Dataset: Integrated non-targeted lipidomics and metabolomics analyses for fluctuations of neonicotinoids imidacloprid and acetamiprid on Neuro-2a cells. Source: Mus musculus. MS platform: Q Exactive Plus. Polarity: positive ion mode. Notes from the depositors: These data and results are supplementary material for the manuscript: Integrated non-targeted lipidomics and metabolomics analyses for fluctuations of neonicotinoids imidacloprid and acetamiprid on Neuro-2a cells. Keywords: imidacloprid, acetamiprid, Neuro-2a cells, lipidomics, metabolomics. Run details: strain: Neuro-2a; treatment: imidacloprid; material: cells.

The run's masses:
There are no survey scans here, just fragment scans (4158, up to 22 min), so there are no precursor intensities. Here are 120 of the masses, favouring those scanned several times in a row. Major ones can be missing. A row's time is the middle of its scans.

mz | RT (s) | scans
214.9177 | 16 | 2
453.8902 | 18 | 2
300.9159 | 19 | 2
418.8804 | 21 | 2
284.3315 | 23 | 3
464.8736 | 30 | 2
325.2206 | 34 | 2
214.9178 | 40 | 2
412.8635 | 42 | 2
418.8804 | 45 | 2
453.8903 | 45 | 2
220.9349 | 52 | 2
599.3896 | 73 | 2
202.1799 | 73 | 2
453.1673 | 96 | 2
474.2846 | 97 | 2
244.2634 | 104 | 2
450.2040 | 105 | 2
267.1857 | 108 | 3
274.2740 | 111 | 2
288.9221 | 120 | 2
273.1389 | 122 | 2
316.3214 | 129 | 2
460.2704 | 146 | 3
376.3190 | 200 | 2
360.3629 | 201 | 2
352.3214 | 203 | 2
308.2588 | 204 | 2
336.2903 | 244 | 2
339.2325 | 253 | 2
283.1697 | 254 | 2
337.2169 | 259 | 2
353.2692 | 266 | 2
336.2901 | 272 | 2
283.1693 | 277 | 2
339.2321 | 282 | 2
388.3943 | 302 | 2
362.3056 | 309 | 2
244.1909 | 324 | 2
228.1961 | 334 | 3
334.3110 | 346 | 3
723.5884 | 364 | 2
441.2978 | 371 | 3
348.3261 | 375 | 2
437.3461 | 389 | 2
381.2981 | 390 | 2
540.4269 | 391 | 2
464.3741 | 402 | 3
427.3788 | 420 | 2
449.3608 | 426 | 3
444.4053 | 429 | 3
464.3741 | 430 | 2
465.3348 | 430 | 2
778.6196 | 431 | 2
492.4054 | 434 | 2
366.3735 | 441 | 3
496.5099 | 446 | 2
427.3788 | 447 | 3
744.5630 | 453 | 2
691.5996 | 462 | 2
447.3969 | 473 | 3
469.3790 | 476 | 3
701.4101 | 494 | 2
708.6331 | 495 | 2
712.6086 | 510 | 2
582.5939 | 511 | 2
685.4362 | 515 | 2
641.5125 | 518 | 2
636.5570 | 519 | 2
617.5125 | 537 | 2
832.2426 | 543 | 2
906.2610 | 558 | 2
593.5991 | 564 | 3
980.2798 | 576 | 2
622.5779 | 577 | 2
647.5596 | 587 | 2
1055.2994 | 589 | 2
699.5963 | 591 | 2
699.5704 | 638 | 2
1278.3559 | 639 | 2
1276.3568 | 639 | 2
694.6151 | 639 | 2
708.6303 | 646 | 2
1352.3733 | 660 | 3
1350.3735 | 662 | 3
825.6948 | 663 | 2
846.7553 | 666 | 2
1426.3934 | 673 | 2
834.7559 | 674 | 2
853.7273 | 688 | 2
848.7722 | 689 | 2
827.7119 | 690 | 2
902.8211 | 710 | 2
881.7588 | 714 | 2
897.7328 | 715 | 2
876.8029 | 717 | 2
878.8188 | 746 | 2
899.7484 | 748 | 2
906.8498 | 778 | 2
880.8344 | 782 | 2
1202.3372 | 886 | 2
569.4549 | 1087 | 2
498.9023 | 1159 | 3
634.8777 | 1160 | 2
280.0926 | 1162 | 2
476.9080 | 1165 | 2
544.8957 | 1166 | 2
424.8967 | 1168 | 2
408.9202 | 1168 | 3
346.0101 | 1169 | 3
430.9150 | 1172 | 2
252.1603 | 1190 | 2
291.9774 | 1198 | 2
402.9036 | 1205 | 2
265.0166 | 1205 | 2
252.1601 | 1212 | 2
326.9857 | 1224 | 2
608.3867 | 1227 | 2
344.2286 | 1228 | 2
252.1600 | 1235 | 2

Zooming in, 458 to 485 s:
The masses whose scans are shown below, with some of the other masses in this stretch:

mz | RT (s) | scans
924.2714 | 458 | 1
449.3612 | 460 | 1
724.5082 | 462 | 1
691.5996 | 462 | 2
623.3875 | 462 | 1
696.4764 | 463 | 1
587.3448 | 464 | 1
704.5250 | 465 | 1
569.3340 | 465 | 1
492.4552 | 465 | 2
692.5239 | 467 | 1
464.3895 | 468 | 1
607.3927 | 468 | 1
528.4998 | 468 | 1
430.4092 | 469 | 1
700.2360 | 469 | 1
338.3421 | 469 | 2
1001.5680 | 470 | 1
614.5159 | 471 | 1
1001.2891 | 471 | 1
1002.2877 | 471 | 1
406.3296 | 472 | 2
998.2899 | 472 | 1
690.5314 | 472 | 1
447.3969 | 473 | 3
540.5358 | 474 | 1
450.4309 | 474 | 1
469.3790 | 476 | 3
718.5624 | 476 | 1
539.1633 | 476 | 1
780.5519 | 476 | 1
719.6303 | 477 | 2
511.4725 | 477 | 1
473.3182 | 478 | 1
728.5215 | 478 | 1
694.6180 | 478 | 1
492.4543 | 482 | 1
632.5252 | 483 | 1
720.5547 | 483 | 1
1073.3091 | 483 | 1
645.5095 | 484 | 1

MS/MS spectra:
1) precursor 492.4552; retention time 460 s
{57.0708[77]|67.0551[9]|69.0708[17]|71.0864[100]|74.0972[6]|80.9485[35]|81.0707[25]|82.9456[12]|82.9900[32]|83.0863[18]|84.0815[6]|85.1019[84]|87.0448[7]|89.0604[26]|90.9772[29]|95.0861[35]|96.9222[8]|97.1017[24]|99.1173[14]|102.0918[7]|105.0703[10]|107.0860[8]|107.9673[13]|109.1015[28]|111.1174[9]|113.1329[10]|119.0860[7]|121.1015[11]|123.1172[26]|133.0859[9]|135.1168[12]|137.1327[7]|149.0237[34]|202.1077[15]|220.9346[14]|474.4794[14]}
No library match. Formula candidates: C35H58N+ 0.18. Fragments with one fitting formula: 137.1327 C10H17+, 135.1168 C10H15+, 121.1015 C9H13+, 119.0860 C9H11+, 113.1329 C8H17+, 111.1174 C8H15+, 109.1015 C8H13+, 107.0860 C8H11+, 105.0703 C8H9+, 102.0918 C5H12NO+, 99.1173 C7H15+, 97.1017 C7H13+, 95.0861 C7H11+, 89.0604 C4H9O2+, 87.0448 C4H7O2+, 85.1019 C6H13+, 84.0815 C5H10N+, 83.0863 C6H11+, 81.0707 C6H9+, 74.0972 C4H12N+, 71.0864 C5H11+, 69.0708 C5H9+, 67.0551 C5H7+, 57.0708 C4H9+.

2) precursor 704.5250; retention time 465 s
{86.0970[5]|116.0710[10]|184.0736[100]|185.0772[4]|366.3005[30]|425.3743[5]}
[M+H]+ of PC 30:1, C38H74NO8P (rule-based lipid annotation). Sum composition; the individual chains are not resolved.
Annotated peaks: 86.0970 C5H12N+ | 116.0710 C5H10NO2+ | 184.0736 C5H15NO4P+ | 366.3005 C22H40NO3+

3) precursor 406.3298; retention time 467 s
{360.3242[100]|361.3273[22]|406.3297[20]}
The ion is C23H45NNaO3+. This ion alone may not settle the call.
Annotated peaks: 360.3242 C22H43NNaO+ (CH2O2 lost) | 406.3297 C23H45NNaO3+ precursor

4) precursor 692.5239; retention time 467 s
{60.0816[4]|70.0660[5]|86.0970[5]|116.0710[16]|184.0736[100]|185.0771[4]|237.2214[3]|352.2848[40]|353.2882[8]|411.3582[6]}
Level 3: PC 29:0 | C37H74NO8P | [M+H]+.
Annotated peaks: 60.0816 C3H10N+ | 70.0660 C4H8N+ | 86.0970 C5H12N+ | 116.0710 C5H10NO2+ | 184.0736 C5H15NO4P+ | 352.2848 C21H38NO3+

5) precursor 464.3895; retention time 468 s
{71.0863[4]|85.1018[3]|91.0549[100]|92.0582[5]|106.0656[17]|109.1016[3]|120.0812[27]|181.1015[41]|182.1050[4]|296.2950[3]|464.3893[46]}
C32H50NO+; most likely C32H49NO as [M+H]+. No structure assigned.
Annotated peaks: 91.0549 C7H7+ | 106.0656 C7H8N+ | 120.0812 C8H10N+ | 181.1015 C14H13+ | 464.3893 C32H50NO+ precursor
Possible structures for C32H49NO [M+H]+ (probability): N,N-dibenzyloctadecanamide, CCCCCCCCCCCCCCCCCC(=O)N(Cc1ccccc1)Cc1ccccc1, p=0.47 | N,N-dibenzyl-1-[(2R,3R)-3-pentadecyloxiran-2-yl]methanamine, CCCCCCCCCCCCCCCC1OC1CN(Cc1ccccc1)Cc1ccccc1, p=0.03 | not listed, p=0.50

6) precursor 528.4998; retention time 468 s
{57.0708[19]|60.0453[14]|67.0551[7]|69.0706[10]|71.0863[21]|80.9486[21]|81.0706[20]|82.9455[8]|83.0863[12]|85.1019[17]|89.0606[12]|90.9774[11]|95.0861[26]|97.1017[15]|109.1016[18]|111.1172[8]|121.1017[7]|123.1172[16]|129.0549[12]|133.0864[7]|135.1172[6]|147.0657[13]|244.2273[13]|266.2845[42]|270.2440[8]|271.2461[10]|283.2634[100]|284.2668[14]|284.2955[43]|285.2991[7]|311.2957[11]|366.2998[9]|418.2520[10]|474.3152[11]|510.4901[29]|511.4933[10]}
Ion formula probably C32H66NO4+. This ion alone may not settle the call.
Annotated peaks: 57.0708 C4H9+ | 67.0551 C5H7+ | 69.0706 C5H9+ | 71.0863 C5H11+ | 81.0706 C6H9+ | 83.0863 C6H11+ | 85.1019 C6H13+ | 95.0861 C7H11+ | 97.1017 C7H13+ | 109.1016 C8H13+ | 111.1172 C8H15+ | 121.1017 C9H13+ | 129.0549 C6H9O3+ | 135.1172 C10H15+ | 147.0657 C6H11O4+ | 244.2273 C14H30NO2+ | 266.2845 C18H36N+ | 270.2440 C16H32NO2+ | 283.2634 C18H35O2+ | 284.2955 C18H38NO+ | 311.2957 C20H39O2+ | 510.4901 C32H64NO3+ (H2O lost)

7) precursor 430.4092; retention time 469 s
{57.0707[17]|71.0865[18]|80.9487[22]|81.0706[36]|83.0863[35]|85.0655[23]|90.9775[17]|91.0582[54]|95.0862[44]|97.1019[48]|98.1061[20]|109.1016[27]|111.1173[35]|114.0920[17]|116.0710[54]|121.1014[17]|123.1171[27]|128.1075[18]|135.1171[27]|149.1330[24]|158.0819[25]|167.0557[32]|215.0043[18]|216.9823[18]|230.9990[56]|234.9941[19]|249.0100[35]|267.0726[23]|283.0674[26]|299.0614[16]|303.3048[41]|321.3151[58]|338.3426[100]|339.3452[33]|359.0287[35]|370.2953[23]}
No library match. No formula scored well. Fragments with one fitting formula: 158.0819 C7H12NO3+, 149.1330 C11H17+, 135.1171 C10H15+, 128.1075 C7H14NO+, 121.1014 C9H13+, 116.0710 C5H10NO2+, 114.0920 C6H12NO+, 111.1173 C8H15+, 109.1016 C8H13+, 97.1019 C7H13+, 95.0862 C7H11+, 85.0655 C5H9O+, 83.0863 C6H11+, 81.0706 C6H9+, 71.0865 C5H11+, 57.0707 C4H9+.

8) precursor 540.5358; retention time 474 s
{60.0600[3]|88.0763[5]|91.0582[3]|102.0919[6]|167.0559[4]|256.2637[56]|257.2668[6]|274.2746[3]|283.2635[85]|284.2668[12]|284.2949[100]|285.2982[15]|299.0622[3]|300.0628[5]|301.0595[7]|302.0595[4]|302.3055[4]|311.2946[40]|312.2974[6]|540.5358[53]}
The ion is C34H70NO3+.
Annotated peaks: 88.0763 C4H10NO+ | 102.0919 C5H12NO+ | 256.2637 C16H34NO+ | 283.2635 C18H35O2+ | 284.2949 C18H38NO+ | 302.3055 C18H40NO2+ | 311.2946 C20H39O2+ | 540.5358 C34H70NO3+ precursor

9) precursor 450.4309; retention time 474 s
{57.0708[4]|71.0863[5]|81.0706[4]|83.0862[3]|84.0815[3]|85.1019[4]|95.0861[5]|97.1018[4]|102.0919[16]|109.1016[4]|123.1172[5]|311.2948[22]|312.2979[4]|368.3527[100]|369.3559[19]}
The ion is C29H56NO2+.
Annotated peaks: 71.0863 C5H11+ | 95.0861 C7H11+ | 102.0919 C5H12NO+ | 109.1016 C8H13+ | 311.2948 C20H39O2+ (C9H17N lost) | 368.3527 C23H46NO2+ (C6H10 lost)

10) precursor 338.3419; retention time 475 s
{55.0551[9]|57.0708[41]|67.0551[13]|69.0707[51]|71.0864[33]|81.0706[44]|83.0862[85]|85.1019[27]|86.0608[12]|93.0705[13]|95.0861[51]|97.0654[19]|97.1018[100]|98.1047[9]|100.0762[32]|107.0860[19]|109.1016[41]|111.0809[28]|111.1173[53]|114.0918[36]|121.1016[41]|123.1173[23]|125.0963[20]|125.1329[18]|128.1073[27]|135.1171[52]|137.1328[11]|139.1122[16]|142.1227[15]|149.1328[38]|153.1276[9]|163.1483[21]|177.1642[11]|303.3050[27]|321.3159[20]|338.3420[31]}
C22H43NO, seen as [M+H]+: FA 22:1 amide. The chain is known only by its carbons and double bonds.
Annotated peaks: 57.0708 C4H9+ | 67.0551 C5H7+ | 69.0707 C5H9+ | 71.0864 C5H11+ | 81.0706 C6H9+ | 83.0862 C6H11+ | 85.1019 C6H13+ | 86.0608 C4H8NO+ | 93.0705 C7H9+ | 95.0861 C7H11+ | 97.0654 C6H9O+ | 97.1018 C7H13+ | 100.0762 C5H10NO+ | 107.0860 C8H11+ | 109.1016 C8H13+ | 111.0809 C7H11O+ | 111.1173 C8H15+ | 114.0918 C6H12NO+ | 121.1016 C9H13+ | 125.0963 C8H13O+ | 125.1329 C9H17+ | 128.1073 C7H14NO+ | 135.1171 C10H15+ | 137.1328 C10H17+ | 139.1122 C9H15O+ (C13H29N lost) | 142.1227 C8H16NO+ (C14H28 lost) | 149.1328 C11H17+ | 153.1276 C10H17O+ (C12H27N lost) | 163.1483 C12H19+ | 177.1642 C13H21+ | 303.3050 C22H39+ (H2O + NH3 lost) | 321.3159 C22H41O+ (NH3 lost) | 338.3420 C22H44NO+ precursor

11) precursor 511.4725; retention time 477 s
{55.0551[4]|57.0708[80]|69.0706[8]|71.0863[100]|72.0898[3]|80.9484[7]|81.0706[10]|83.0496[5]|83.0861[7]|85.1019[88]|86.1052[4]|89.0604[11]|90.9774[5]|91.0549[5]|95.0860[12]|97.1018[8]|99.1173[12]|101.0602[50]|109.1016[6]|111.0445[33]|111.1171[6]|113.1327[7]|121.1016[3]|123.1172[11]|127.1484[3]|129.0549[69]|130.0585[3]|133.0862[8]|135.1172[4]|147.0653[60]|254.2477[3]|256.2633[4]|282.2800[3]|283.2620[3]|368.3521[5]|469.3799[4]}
The ion is C32H63O4+. Likely class: Fatty Acyls.
Annotated peaks: 55.0551 C4H7+ | 57.0708 C4H9+ | 69.0706 C5H9+ | 71.0863 C5H11+ | 81.0706 C6H9+ | 83.0496 C5H7O+ | 83.0861 C6H11+ | 85.1019 C6H13+ | 91.0549 C7H7+ | 95.0860 C7H11+ | 97.1018 C7H13+ | 99.1173 C7H15+ | 101.0602 C5H9O2+ | 109.1016 C8H13+ | 111.0445 C6H7O2+ | 111.1171 C8H15+ | 113.1327 C8H17+ | 129.0549 C6H9O3+ | 135.1172 C10H15+ | 147.0653 C6H11O4+

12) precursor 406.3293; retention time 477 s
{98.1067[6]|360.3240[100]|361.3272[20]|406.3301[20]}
The ion is C23H45NNaO3+. This ion alone may not settle the call.
Annotated peaks: 360.3240 C22H43NNaO+ (CH2O2 lost) | 406.3301 C23H45NNaO3+ precursor

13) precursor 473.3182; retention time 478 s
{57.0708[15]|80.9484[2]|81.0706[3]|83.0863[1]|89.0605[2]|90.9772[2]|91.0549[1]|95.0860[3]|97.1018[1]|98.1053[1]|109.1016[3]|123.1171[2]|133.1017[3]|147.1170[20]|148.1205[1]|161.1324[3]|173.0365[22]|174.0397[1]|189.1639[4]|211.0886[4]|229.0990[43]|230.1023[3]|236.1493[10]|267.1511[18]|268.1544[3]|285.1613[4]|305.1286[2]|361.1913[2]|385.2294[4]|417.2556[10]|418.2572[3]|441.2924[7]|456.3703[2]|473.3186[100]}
C29H46O3P+; most likely C29H45O3P as [M+H]+. No structure assigned.
Annotated peaks: 57.0708 C4H9+ | 81.0706 C6H9+ | 95.0860 C7H11+ | 109.1016 C8H13+ | 133.1017 C10H13+ | 147.1170 C11H15+ | 161.1324 C12H17+ | 173.0365 C7H10O3P+ | 189.1639 C14H21+ | 229.0990 C11H18O3P+ | 417.2556 C25H38O3P+ (C4H8 lost) | 473.3186 C29H46O3P+ precursor

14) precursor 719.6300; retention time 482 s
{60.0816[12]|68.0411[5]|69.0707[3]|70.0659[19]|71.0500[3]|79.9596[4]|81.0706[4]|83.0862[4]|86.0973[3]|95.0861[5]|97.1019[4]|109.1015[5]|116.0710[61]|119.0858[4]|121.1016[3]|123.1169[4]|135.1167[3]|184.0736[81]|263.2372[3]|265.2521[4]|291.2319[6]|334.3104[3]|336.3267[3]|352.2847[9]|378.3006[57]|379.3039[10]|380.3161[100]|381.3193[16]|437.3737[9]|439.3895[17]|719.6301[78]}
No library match. No formula scored well. Fragments with one fitting formula: 116.0710 C5H10NO2+, 70.0659 C4H8N+, 60.0816 C3H10N+.

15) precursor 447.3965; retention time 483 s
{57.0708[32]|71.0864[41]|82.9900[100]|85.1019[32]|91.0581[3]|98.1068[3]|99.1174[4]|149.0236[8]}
C26H56O3P+; most likely C26H55O3P as [M+H]+. No structure assigned.
Annotated peaks: 57.0708 C4H9+ | 71.0864 C5H11+ | 82.9900 H4O3P+ | 85.1019 C6H13+

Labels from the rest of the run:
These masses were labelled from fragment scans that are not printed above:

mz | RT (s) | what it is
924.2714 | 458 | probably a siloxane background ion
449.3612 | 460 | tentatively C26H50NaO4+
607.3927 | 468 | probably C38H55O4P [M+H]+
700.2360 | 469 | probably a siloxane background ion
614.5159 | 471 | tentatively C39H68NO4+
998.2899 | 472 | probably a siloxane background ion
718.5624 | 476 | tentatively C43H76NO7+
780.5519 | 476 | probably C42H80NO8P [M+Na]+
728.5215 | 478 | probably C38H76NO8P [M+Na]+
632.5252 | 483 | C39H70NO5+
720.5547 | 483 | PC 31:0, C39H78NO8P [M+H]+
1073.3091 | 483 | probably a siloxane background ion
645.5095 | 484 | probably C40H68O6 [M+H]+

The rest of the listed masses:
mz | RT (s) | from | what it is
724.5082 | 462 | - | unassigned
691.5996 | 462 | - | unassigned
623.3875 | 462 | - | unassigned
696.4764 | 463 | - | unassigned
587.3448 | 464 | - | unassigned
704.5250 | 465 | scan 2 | PC 30:1, C38H74NO8P [M+H]+
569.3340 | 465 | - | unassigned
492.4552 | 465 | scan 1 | unassigned
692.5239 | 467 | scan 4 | PC 29:0, C37H74NO8P [M+H]+
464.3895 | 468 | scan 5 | probably C32H49NO [M+H]+
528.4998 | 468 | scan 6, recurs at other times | tentatively C32H66NO4+ (perhaps background, or a peak's tail)
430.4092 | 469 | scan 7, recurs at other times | unassigned (perhaps background, or a peak's tail)
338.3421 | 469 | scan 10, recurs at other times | putatively FA 22:1 amide, C22H43NO [M+H]+, usually a lab contaminant (perhaps background, or a peak's tail)
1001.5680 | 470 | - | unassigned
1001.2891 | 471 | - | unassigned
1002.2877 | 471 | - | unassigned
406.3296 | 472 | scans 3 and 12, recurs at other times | probably C23H45NNaO3+ (perhaps background, or a peak's tail)
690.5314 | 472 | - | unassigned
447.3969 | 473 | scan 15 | probably C26H55O3P [M+H]+
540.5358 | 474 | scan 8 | C34H70NO3+
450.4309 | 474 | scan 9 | C29H56NO2+
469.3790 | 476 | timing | probably [M+Na]+ of the molecule that gives 447.3969 (C26H55O3P)
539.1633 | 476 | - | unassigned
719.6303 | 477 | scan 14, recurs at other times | unassigned (perhaps background, or a peak's tail)
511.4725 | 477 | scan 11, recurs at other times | C32H63O4+ (perhaps background, or a peak's tail)
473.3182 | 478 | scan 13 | probably C29H45O3P [M+H]+
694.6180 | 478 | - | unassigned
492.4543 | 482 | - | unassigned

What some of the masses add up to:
- At 473 s, 2 masses probably come from one molecule, C26H55O3P: 447.3969 [M+H]+ and 469.3790 [M+Na]+.